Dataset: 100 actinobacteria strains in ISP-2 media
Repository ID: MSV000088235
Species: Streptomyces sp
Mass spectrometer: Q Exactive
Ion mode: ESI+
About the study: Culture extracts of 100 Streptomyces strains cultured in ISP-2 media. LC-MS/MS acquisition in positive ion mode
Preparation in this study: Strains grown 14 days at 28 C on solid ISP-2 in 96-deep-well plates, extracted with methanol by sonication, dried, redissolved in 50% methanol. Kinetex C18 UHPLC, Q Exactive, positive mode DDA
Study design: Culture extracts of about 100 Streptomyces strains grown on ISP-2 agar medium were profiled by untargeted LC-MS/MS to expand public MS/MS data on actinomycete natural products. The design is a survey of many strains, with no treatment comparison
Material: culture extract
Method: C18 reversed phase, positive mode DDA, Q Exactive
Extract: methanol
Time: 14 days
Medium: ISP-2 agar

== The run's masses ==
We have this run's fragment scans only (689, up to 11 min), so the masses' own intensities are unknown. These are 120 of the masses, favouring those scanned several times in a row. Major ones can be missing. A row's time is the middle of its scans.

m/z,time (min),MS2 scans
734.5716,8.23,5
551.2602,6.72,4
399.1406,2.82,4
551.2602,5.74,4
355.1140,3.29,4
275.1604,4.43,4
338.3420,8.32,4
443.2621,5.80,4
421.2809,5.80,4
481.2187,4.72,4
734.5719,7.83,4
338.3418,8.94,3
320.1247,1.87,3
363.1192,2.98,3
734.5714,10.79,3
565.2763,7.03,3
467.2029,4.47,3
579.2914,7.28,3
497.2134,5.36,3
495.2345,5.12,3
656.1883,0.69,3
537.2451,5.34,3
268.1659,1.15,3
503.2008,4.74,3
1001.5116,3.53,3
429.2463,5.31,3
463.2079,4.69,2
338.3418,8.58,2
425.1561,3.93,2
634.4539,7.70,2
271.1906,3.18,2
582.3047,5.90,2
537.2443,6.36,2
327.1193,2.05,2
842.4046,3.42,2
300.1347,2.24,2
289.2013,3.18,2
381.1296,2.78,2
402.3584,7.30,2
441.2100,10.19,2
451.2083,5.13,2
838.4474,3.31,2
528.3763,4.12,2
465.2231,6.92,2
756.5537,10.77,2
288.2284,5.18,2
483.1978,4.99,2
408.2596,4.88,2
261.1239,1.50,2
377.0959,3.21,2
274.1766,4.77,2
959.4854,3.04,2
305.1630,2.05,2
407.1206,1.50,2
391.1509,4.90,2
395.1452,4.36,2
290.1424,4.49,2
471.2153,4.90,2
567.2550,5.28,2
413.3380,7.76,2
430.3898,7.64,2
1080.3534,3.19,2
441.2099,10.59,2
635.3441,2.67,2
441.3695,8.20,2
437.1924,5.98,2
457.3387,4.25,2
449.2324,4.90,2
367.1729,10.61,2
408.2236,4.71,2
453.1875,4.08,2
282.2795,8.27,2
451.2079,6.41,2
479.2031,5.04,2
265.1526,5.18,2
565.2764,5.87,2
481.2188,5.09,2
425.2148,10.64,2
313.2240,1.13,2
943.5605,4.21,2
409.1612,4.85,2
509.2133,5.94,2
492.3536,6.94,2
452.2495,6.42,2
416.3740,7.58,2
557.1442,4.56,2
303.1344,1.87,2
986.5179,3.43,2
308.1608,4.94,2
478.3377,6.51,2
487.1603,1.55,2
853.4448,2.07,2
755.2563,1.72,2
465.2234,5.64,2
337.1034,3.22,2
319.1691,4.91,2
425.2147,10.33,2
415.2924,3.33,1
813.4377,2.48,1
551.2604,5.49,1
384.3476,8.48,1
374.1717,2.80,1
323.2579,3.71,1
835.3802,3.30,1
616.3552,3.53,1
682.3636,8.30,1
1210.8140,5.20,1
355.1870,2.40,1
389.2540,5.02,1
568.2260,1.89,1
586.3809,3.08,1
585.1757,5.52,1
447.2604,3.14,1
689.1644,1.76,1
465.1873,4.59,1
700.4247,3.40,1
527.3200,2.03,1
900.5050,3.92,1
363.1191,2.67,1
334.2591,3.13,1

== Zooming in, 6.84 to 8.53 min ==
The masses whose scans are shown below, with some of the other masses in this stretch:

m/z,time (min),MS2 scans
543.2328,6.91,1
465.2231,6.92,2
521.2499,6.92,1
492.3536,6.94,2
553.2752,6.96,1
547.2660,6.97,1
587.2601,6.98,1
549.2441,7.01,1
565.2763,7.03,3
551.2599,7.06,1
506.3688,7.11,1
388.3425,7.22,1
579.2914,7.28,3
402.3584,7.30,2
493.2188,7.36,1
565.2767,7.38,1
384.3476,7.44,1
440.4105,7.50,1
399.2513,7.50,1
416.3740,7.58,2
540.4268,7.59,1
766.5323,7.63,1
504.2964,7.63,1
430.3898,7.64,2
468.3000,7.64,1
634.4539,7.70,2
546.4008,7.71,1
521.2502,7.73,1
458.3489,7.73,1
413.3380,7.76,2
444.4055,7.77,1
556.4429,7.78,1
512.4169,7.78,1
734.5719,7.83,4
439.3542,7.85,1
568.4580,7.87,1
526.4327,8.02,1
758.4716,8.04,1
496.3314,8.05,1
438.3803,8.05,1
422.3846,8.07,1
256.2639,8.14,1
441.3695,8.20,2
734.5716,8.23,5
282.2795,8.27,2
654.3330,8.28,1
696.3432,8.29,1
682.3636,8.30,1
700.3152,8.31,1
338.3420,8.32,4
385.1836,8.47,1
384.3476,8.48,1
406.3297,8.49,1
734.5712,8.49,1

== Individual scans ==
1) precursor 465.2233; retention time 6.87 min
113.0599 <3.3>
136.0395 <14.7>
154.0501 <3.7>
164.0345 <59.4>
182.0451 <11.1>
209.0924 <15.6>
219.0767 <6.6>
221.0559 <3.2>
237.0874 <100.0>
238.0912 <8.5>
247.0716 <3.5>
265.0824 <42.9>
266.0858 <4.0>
C23H33N2O8+; most likely C23H32N2O8 as [M+H]+. No structure assigned. Likely class: Benzene and substituted derivatives.
Peak formulas, by exact mass:
136.0395: C7H6NO2+
164.0345: C8H6NO3+
182.0451: C8H8NO4+
209.0924: C10H13N2O3+
219.0767: C11H11N2O3+
237.0874: C11H13N2O4+
265.0824: C12H13N2O5+

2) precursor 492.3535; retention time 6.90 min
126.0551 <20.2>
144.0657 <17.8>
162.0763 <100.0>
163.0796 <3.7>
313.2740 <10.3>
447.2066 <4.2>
C25H50NO8+; most likely C25H49NO8 as [M+H]+. No structure assigned.
Ranked candidates for C25H49NO8 [M+H]+:
CCCCCCCCCCCCCCCC(=O)OCC(O)COC1OC(CO)C(O)C(O)C1N (in silico): 19%
something else: 81%
Peak formulas, by exact mass:
126.0551: C6H8NO2+
144.0657: C6H10NO3+
162.0763: C6H12NO4+
313.2740: C19H37O3+

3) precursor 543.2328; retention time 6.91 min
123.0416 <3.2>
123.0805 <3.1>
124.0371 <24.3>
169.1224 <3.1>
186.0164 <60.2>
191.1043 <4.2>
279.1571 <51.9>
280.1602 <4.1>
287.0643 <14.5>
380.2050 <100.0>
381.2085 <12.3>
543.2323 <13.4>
[M+Na]+ of C26H36N2O9: Antimycin A3, CCCCC1C(=O)OC(C)C(NC(=O)c2cccc(NC=O)c2O)C(=O)OC(C)C1OC(=O)CC(C)C, or an isomer much like it. Likely class: Benzene and substituted derivatives.
Ranked candidates for C26H36N2O9 [M+Na]+:
Antimycin A3, CCCCC1C(=O)OC(C)C(NC(=O)c2cccc(NC=O)c2O)C(=O)OC(C)C1OC(=O)CC(C)C: 37%
Antimycin A3a 2'R-epimer, CCCCC1C(=O)OC(C)C(NC(=O)c2cccc(NC=O)c2O)C(=O)OC(C)C1OC(=O)C(C)CC: 6%
CCCCOC1C(C)OC(=O)C(NC(=O)c2cccc(NC=O)c2O)C(C)OC(=O)C1CCC1COC1: 6%
CCCCC1C(=O)OC(C)C(NC(=O)c2ccc(NC=O)c(O)c2)C(=O)OC(C)C1OC(=O)C(C)(C)C: 4%
something else: 47%
Peak formulas, by exact mass:
124.0371: C4H7NNaO2+
186.0164: C8H5NNaO3+
191.1043: C10H16NaO2+
279.1571: C14H24NaO4+
287.0643: C12H12N2NaO5+
543.2323: C26H36N2NaO9+ (precursor)

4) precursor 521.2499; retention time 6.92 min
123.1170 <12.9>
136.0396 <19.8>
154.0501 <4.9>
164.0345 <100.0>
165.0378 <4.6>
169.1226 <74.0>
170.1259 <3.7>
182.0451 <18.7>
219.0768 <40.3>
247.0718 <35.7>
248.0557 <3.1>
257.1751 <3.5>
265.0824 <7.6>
Appears at about the same time as scan 3, and the two masses fit one molecule, C26H36N2O9, as [M+Na]+ there and [M+H]+ here. Likely Antimycin A3, CCCCC1C(=O)OC(C)C(NC(=O)c2cccc(NC=O)c2O)C(=O)OC(C)C1OC(=O)CC(C)C or a close isomer (C26H36N2O9, [M+H]+). Likely class: Benzene and substituted derivatives. This ion alone may not settle the call.
Peak formulas, by exact mass:
123.1170: C9H15+
136.0396: C7H6NO2+
154.0501: C7H8NO3+
164.0345: C8H6NO3+
169.1226: C10H17O2+
182.0451: C8H8NO4+
219.0768: C11H11N2O3+
247.0718: C12H11N2O4+
265.0824: C12H13N2O5+

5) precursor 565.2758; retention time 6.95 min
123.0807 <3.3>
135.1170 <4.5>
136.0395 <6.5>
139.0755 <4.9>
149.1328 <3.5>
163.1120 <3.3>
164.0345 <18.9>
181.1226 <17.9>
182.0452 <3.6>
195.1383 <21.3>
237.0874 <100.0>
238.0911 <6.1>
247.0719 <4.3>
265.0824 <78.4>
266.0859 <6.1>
The ion is C28H41N2O10+. Likely class: Benzene and substituted derivatives.
Peak formulas, by exact mass:
135.1170: C10H15+
136.0395: C7H6NO2+
139.0755: C8H11O2+
164.0345: C8H6NO3+
181.1226: C11H17O2+
195.1383: C12H19O2+
237.0874: C11H13N2O4+
247.0719: C12H11N2O4+
265.0824: C12H13N2O5+

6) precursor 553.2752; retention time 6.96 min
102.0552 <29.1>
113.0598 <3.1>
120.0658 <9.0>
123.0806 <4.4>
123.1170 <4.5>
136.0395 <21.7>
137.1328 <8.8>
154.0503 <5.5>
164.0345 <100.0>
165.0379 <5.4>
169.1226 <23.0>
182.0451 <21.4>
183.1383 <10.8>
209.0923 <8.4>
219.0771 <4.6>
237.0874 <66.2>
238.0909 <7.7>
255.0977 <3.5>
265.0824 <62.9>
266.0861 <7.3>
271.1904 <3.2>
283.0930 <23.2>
The ion is C27H41N2O10+. Likely class: Carboxylic acids and derivatives.
Peak formulas, by exact mass:
102.0552: C4H8NO2+
120.0658: C4H10NO3+
123.0806: C8H11O+
123.1170: C9H15+
136.0395: C7H6NO2+
137.1328: C10H17+
154.0503: C7H8NO3+
164.0345: C8H6NO3+
169.1226: C10H17O2+
182.0451: C8H8NO4+
183.1383: C11H19O2+
209.0923: C10H13N2O3+
219.0771: C11H11N2O3+
237.0874: C11H13N2O4+
265.0824: C12H13N2O5+
283.0930: C12H15N2O6+

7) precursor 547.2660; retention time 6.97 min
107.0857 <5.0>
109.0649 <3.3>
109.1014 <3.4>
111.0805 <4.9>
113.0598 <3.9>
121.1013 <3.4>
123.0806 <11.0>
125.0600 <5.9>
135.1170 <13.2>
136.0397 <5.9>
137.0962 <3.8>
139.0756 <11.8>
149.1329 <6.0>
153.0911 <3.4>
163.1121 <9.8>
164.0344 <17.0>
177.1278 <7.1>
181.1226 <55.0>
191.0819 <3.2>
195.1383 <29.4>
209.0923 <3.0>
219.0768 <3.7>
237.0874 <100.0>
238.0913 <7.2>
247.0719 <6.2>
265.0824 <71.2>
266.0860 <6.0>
The ion is C28H39N2O9+. Likely class: Benzene and substituted derivatives.
Peak formulas, by exact mass:
107.0857: C8H11+
111.0805: C7H11O+
123.0806: C8H11O+
125.0600: C7H9O2+
135.1170: C10H15+
136.0397: C7H6NO2+
139.0756: C8H11O2+
149.1329: C11H17+
163.1121: C11H15O+
164.0344: C8H6NO3+
177.1278: C12H17O+
181.1226: C11H17O2+
195.1383: C12H19O2+
237.0874: C11H13N2O4+
247.0719: C12H11N2O4+
265.0824: C12H13N2O5+

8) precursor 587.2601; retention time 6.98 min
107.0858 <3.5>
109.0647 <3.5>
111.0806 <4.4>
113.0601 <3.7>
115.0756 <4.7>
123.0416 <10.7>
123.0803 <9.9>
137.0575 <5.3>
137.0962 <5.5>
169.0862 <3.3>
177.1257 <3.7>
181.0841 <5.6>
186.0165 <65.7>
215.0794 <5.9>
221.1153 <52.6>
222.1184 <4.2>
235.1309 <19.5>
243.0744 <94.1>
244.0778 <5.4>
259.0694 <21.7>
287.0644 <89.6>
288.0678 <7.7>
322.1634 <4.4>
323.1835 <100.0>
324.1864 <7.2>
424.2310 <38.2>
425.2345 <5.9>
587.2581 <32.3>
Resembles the [M+Na]+ spectrum of Antimycin A (CCCCCCC1C(=O)OC(C)C(NC(=O)c2cccc(NC=O)c2O)C(=O)OC(C)C1OC(=O)CC(C)C, m/z 571.2626); the precursor differs by +O. (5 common, 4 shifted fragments) So [M+Na]+ of C28H40N2O10. Treat the relationship as a lead only.
Peak formulas, by exact mass:
111.0806: C7H11O+
186.0165: C8H5NNaO3+
215.0794: C10H12N2NaO2+
221.1153: C11H18NaO3+
243.0744: C11H12N2NaO3+
259.0694: C11H12N2NaO4+
287.0644: C12H12N2NaO5+
323.1835: C16H28NaO5+
587.2581: C28H40N2NaO10+ (precursor)

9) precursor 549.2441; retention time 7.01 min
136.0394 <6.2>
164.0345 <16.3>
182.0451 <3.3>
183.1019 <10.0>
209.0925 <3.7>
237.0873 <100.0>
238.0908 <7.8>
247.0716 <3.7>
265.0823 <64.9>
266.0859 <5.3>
The ion is C27H37N2O10+. Likely class: Benzene and substituted derivatives.
Peak formulas, by exact mass:
136.0394: C7H6NO2+
164.0345: C8H6NO3+
183.1019: C10H15O3+
237.0873: C11H13N2O4+
265.0823: C12H13N2O5+

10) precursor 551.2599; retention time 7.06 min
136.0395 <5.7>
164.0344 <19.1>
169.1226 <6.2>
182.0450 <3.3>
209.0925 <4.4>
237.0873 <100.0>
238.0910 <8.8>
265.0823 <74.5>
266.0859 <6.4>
The ion is C27H39N2O10+. Likely class: Benzene and substituted derivatives.
Peak formulas, by exact mass:
136.0395: C7H6NO2+
164.0344: C8H6NO3+
169.1226: C10H17O2+
209.0925: C10H13N2O3+
237.0873: C11H13N2O4+
265.0823: C12H13N2O5+

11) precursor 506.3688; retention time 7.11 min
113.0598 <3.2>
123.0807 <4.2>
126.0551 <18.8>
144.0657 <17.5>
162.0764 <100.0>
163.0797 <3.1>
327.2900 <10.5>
Ion formula probably C26H52NO8+.
Peak formulas, by exact mass:
123.0807: C8H11O+
126.0551: C6H8NO2+
144.0657: C6H10NO3+
162.0764: C6H12NO4+
327.2900: C20H39O3+

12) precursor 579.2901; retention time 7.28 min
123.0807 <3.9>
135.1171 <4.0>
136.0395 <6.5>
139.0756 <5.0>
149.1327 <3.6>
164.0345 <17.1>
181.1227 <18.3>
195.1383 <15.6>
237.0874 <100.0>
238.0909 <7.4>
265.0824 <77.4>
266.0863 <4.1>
The ion is C29H43N2O10+. Likely class: Benzene and substituted derivatives.
Peak formulas, by exact mass:
135.1171: C10H15+
136.0395: C7H6NO2+
139.0756: C8H11O2+
164.0345: C8H6NO3+
181.1227: C11H17O2+
195.1383: C12H19O2+
237.0874: C11H13N2O4+
265.0824: C12H13N2O5+

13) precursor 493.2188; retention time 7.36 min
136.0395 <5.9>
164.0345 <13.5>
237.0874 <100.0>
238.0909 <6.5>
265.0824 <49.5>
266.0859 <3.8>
The ion is C24H33N2O9+. Likely class: Benzene and substituted derivatives.
Peak formulas, by exact mass:
136.0395: C7H6NO2+
164.0345: C8H6NO3+
237.0874: C11H13N2O4+
265.0824: C12H13N2O5+

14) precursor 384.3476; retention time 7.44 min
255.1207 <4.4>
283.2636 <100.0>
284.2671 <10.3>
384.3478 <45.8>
Ion formula probably C23H46NO3+.
Peak formulas, by exact mass:
283.2636: C18H35O2+
384.3478: C23H46NO3+ (precursor)

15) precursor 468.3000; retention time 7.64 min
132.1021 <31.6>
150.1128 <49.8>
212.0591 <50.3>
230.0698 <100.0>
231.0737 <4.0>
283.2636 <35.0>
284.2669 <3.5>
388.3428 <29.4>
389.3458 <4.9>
C22H46NO7S+; most likely C22H45NO7S as [M+H]+. No structure assigned.
Ranked candidates for C22H45NO7S [M+H]+:
CCCCCCCCCCCCCCCC(=O)OCCN(CCO)CCOS(=O)(=O)O (in silico): 22%
something else: 78%
Peak formulas, by exact mass:
132.1021: C6H14NO2+
150.1128: C6H16NO3+
212.0591: C6H14NO5S+
230.0698: C6H16NO6S+
283.2636: C18H35O2+
388.3428: C22H46NO4+

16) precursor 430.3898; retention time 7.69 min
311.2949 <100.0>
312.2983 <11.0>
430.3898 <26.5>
The ion is C25H52NO4+.
Peak formulas, by exact mass:
311.2949: C20H39O2+
430.3898: C25H52NO4+ (precursor)

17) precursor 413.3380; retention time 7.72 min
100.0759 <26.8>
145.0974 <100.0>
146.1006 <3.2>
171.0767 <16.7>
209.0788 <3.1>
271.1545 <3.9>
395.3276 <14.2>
C23H45N2O4+; most likely C23H44N2O4 as [M+H]+. No structure assigned. Likely class: Carboxylic acids and derivatives.
Ranked candidates for C23H44N2O4 [M+H]+:
CCCCCCCCCCCCCC(O)C(C)C(=O)NC1CCCCN(O)C1=O (in silico): 11%
something else: 89%
Peak formulas, by exact mass:
100.0759: C5H10NO+
145.0974: C6H13N2O2+
171.0767: C7H11N2O3+
395.3276: C23H43N2O3+

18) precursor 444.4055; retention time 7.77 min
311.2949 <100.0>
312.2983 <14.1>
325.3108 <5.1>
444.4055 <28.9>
Ion formula probably C26H54NO4+.
Ranked candidates for C26H54NO4 [M]+:
CCCCCCCCCCCCCCCCCC(=O)OCC[N+](C)(C)CCOCCO (in silico): 11%
something else: 89%
Peak formulas, by exact mass:
311.2949: C20H39O2+
325.3108: C21H41O2+
444.4055: C26H54NO4+ (precursor)

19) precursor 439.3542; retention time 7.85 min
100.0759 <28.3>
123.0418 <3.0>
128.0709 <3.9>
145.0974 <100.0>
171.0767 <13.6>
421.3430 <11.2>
C25H47N2O4+; most likely C25H46N2O4 as [M+H]+. No structure assigned. Likely class: Carboxylic acids and derivatives.
Peak formulas, by exact mass:
100.0759: C5H10NO+
145.0974: C6H13N2O2+
171.0767: C7H11N2O3+
421.3430: C25H45N2O3+

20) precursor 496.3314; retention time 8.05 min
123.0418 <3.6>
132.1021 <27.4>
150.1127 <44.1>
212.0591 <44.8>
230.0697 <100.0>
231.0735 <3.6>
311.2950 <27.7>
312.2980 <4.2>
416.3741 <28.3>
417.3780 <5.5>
C24H50NO7S+; most likely C24H49NO7S as [M+H]+. No structure assigned.
Ranked candidates for C24H49NO7S [M+H]+:
CCCCCCCCCCCCCCCCCC(=O)OCCN(CCO)CCOS(=O)(=O)O (in silico): 21%
something else: 79%
Peak formulas, by exact mass:
132.1021: C6H14NO2+
150.1127: C6H16NO3+
212.0591: C6H14NO5S+
230.0697: C6H16NO6S+
311.2950: C20H39O2+
416.3741: C24H50NO4+

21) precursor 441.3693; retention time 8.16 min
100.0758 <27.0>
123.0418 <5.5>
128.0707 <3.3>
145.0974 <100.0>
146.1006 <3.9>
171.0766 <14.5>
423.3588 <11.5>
C25H49N2O4+; most likely C25H48N2O4 as [M+H]+. No structure assigned. Likely class: Carboxylic acids and derivatives.
Ranked candidates for C25H48N2O4 [M+H]+:
CCCCCCCCCCCCCCCC(O)C(C)C(=O)NC1CCCCN(O)C1=O (in silico): 15%
something else: 85%
Peak formulas, by exact mass:
100.0758: C5H10NO+
145.0974: C6H13N2O2+
171.0766: C7H11N2O3+
423.3588: C25H47N2O3+

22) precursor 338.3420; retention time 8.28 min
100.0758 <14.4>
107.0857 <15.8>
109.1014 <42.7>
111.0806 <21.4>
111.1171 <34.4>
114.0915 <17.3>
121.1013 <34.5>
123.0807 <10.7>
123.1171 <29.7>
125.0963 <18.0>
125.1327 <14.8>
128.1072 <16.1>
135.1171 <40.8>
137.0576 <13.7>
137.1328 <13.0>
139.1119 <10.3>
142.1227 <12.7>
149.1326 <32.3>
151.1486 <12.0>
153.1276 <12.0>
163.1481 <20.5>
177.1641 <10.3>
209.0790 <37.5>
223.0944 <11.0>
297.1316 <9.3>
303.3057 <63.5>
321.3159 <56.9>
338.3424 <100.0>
Tentative: FA 22:1 amide (C22H43NO, [M+H]+). Belongs to fatty acid amide.
Peak formulas, by exact mass:
100.0758: C5H10NO+
107.0857: C8H11+
109.1014: C8H13+
111.1171: C8H15+
114.0915: C6H12NO+
121.1013: C9H13+
123.1171: C9H15+
125.0963: C8H13O+
128.1072: C7H14NO+
135.1171: C10H15+
137.1328: C10H17+
139.1119: C9H15O+
142.1227: C8H16NO+
149.1326: C11H17+
153.1276: C10H17O+
163.1481: C12H19+
177.1641: C13H21+
303.3057: C22H39+
321.3159: C22H41O+
338.3424: C22H44NO+ (precursor)

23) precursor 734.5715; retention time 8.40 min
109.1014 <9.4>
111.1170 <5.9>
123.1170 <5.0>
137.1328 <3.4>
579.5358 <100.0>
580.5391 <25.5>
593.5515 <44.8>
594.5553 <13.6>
Fragments are those of a phosphatidylethanolamine. Mass fits PE 35:0, C40H80NO8P, as [M+H]+.
Peak formulas, by exact mass:
109.1014: C8H13+
111.1170: C8H15+
123.1170: C9H15+
579.5358: C37H71O4+
593.5515: C38H73O4+

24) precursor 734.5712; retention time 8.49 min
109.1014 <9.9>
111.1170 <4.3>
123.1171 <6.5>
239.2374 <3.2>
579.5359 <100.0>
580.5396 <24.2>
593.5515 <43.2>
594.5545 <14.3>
phosphatidylethanolamine; PE 35:0; C40H80NO8P; [M+H]+.
Peak formulas, by exact mass:
109.1014: C8H13+
111.1170: C8H15+
123.1171: C9H15+
579.5359: C37H71O4+
593.5515: C38H73O4+

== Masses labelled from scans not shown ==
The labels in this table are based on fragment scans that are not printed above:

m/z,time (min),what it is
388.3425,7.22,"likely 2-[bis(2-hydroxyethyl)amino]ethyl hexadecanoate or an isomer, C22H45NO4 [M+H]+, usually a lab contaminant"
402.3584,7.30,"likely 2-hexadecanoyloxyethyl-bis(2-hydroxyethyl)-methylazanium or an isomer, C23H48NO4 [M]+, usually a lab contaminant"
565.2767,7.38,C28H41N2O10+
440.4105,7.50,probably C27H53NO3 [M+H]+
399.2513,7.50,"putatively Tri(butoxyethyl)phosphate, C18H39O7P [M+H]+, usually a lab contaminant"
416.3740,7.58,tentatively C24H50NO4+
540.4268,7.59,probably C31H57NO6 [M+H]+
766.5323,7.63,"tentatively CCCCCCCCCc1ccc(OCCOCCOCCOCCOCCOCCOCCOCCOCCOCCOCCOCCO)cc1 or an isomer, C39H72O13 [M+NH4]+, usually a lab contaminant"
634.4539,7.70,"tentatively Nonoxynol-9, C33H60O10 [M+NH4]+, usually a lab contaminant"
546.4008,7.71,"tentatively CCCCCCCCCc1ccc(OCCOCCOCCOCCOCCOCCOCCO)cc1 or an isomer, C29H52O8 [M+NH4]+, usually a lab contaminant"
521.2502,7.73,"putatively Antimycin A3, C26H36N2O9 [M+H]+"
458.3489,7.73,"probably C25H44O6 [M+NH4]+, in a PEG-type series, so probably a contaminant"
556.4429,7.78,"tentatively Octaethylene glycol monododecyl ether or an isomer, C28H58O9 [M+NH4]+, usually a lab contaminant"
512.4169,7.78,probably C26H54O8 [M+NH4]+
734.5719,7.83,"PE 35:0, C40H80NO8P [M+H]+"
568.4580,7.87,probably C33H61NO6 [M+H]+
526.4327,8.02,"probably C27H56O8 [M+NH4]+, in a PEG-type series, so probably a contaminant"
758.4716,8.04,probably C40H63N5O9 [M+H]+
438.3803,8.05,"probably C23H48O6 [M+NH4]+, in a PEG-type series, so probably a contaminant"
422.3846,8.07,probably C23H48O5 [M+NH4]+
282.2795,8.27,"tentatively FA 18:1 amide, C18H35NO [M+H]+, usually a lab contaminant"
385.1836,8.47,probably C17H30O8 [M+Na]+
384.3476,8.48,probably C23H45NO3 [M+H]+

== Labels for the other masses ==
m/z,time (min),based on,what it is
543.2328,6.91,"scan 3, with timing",probably [M+Na]+ of the molecule that gives 521.2499 (likely Antimycin A3 or an isomer)
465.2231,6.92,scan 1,probably C23H32N2O8 [M+H]+
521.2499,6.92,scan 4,"likely Antimycin A3 or an isomer, C26H36N2O9 [M+H]+"
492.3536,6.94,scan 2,probably C25H49NO8 [M+H]+
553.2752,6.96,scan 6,C27H41N2O10+
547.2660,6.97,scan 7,C28H39N2O9+
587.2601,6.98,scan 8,probably C28H40N2O10 [M+Na]+
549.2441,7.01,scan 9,C27H37N2O10+
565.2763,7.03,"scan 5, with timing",probably [M+H]+ of the molecule that gives 587.2601 (C28H40N2O10)
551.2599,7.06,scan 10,C27H39N2O10+
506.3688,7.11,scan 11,tentatively C26H52NO8+
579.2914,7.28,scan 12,C29H43N2O10+
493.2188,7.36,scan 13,C24H33N2O9+
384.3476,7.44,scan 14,tentatively C23H46NO3+
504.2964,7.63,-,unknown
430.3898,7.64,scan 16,C25H52NO4+
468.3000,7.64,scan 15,probably C22H45NO7S [M+H]+
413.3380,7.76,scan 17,probably C23H44N2O4 [M+H]+
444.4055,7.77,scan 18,tentatively C26H54NO4+
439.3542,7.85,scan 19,probably C25H46N2O4 [M+H]+
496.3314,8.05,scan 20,probably C24H49NO7S [M+H]+
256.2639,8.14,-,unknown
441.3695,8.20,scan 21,probably C25H48N2O4 [M+H]+
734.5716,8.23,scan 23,"PE 35:0, C40H80NO8P [M+H]+"
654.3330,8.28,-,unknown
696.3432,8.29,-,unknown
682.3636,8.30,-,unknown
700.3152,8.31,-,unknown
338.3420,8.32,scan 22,"tentatively FA 22:1 amide or an isomer, C22H43NO [M+H]+, usually a lab contaminant"
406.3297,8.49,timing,probably [M+Na]+ of the molecule that gives 384.3476 (C23H45NO3)
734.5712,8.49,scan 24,"PE 35:0, C40H80NO8P [M+H]+"

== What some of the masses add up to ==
- At 6.92 min, 2 masses probably come from one molecule, likely Antimycin A3 or an isomer (C26H36N2O9): 521.2499 [M+H]+ and 543.2328 [M+Na]+.
- At 6.98 min, 2 masses probably come from one molecule, C28H40N2O10: 587.2601 [M+Na]+ and 565.2763 [M+H]+.
- At 8.48 min, 2 masses probably come from one molecule, C23H45NO3: 384.3476 [M+H]+ and 406.3297 [M+Na]+.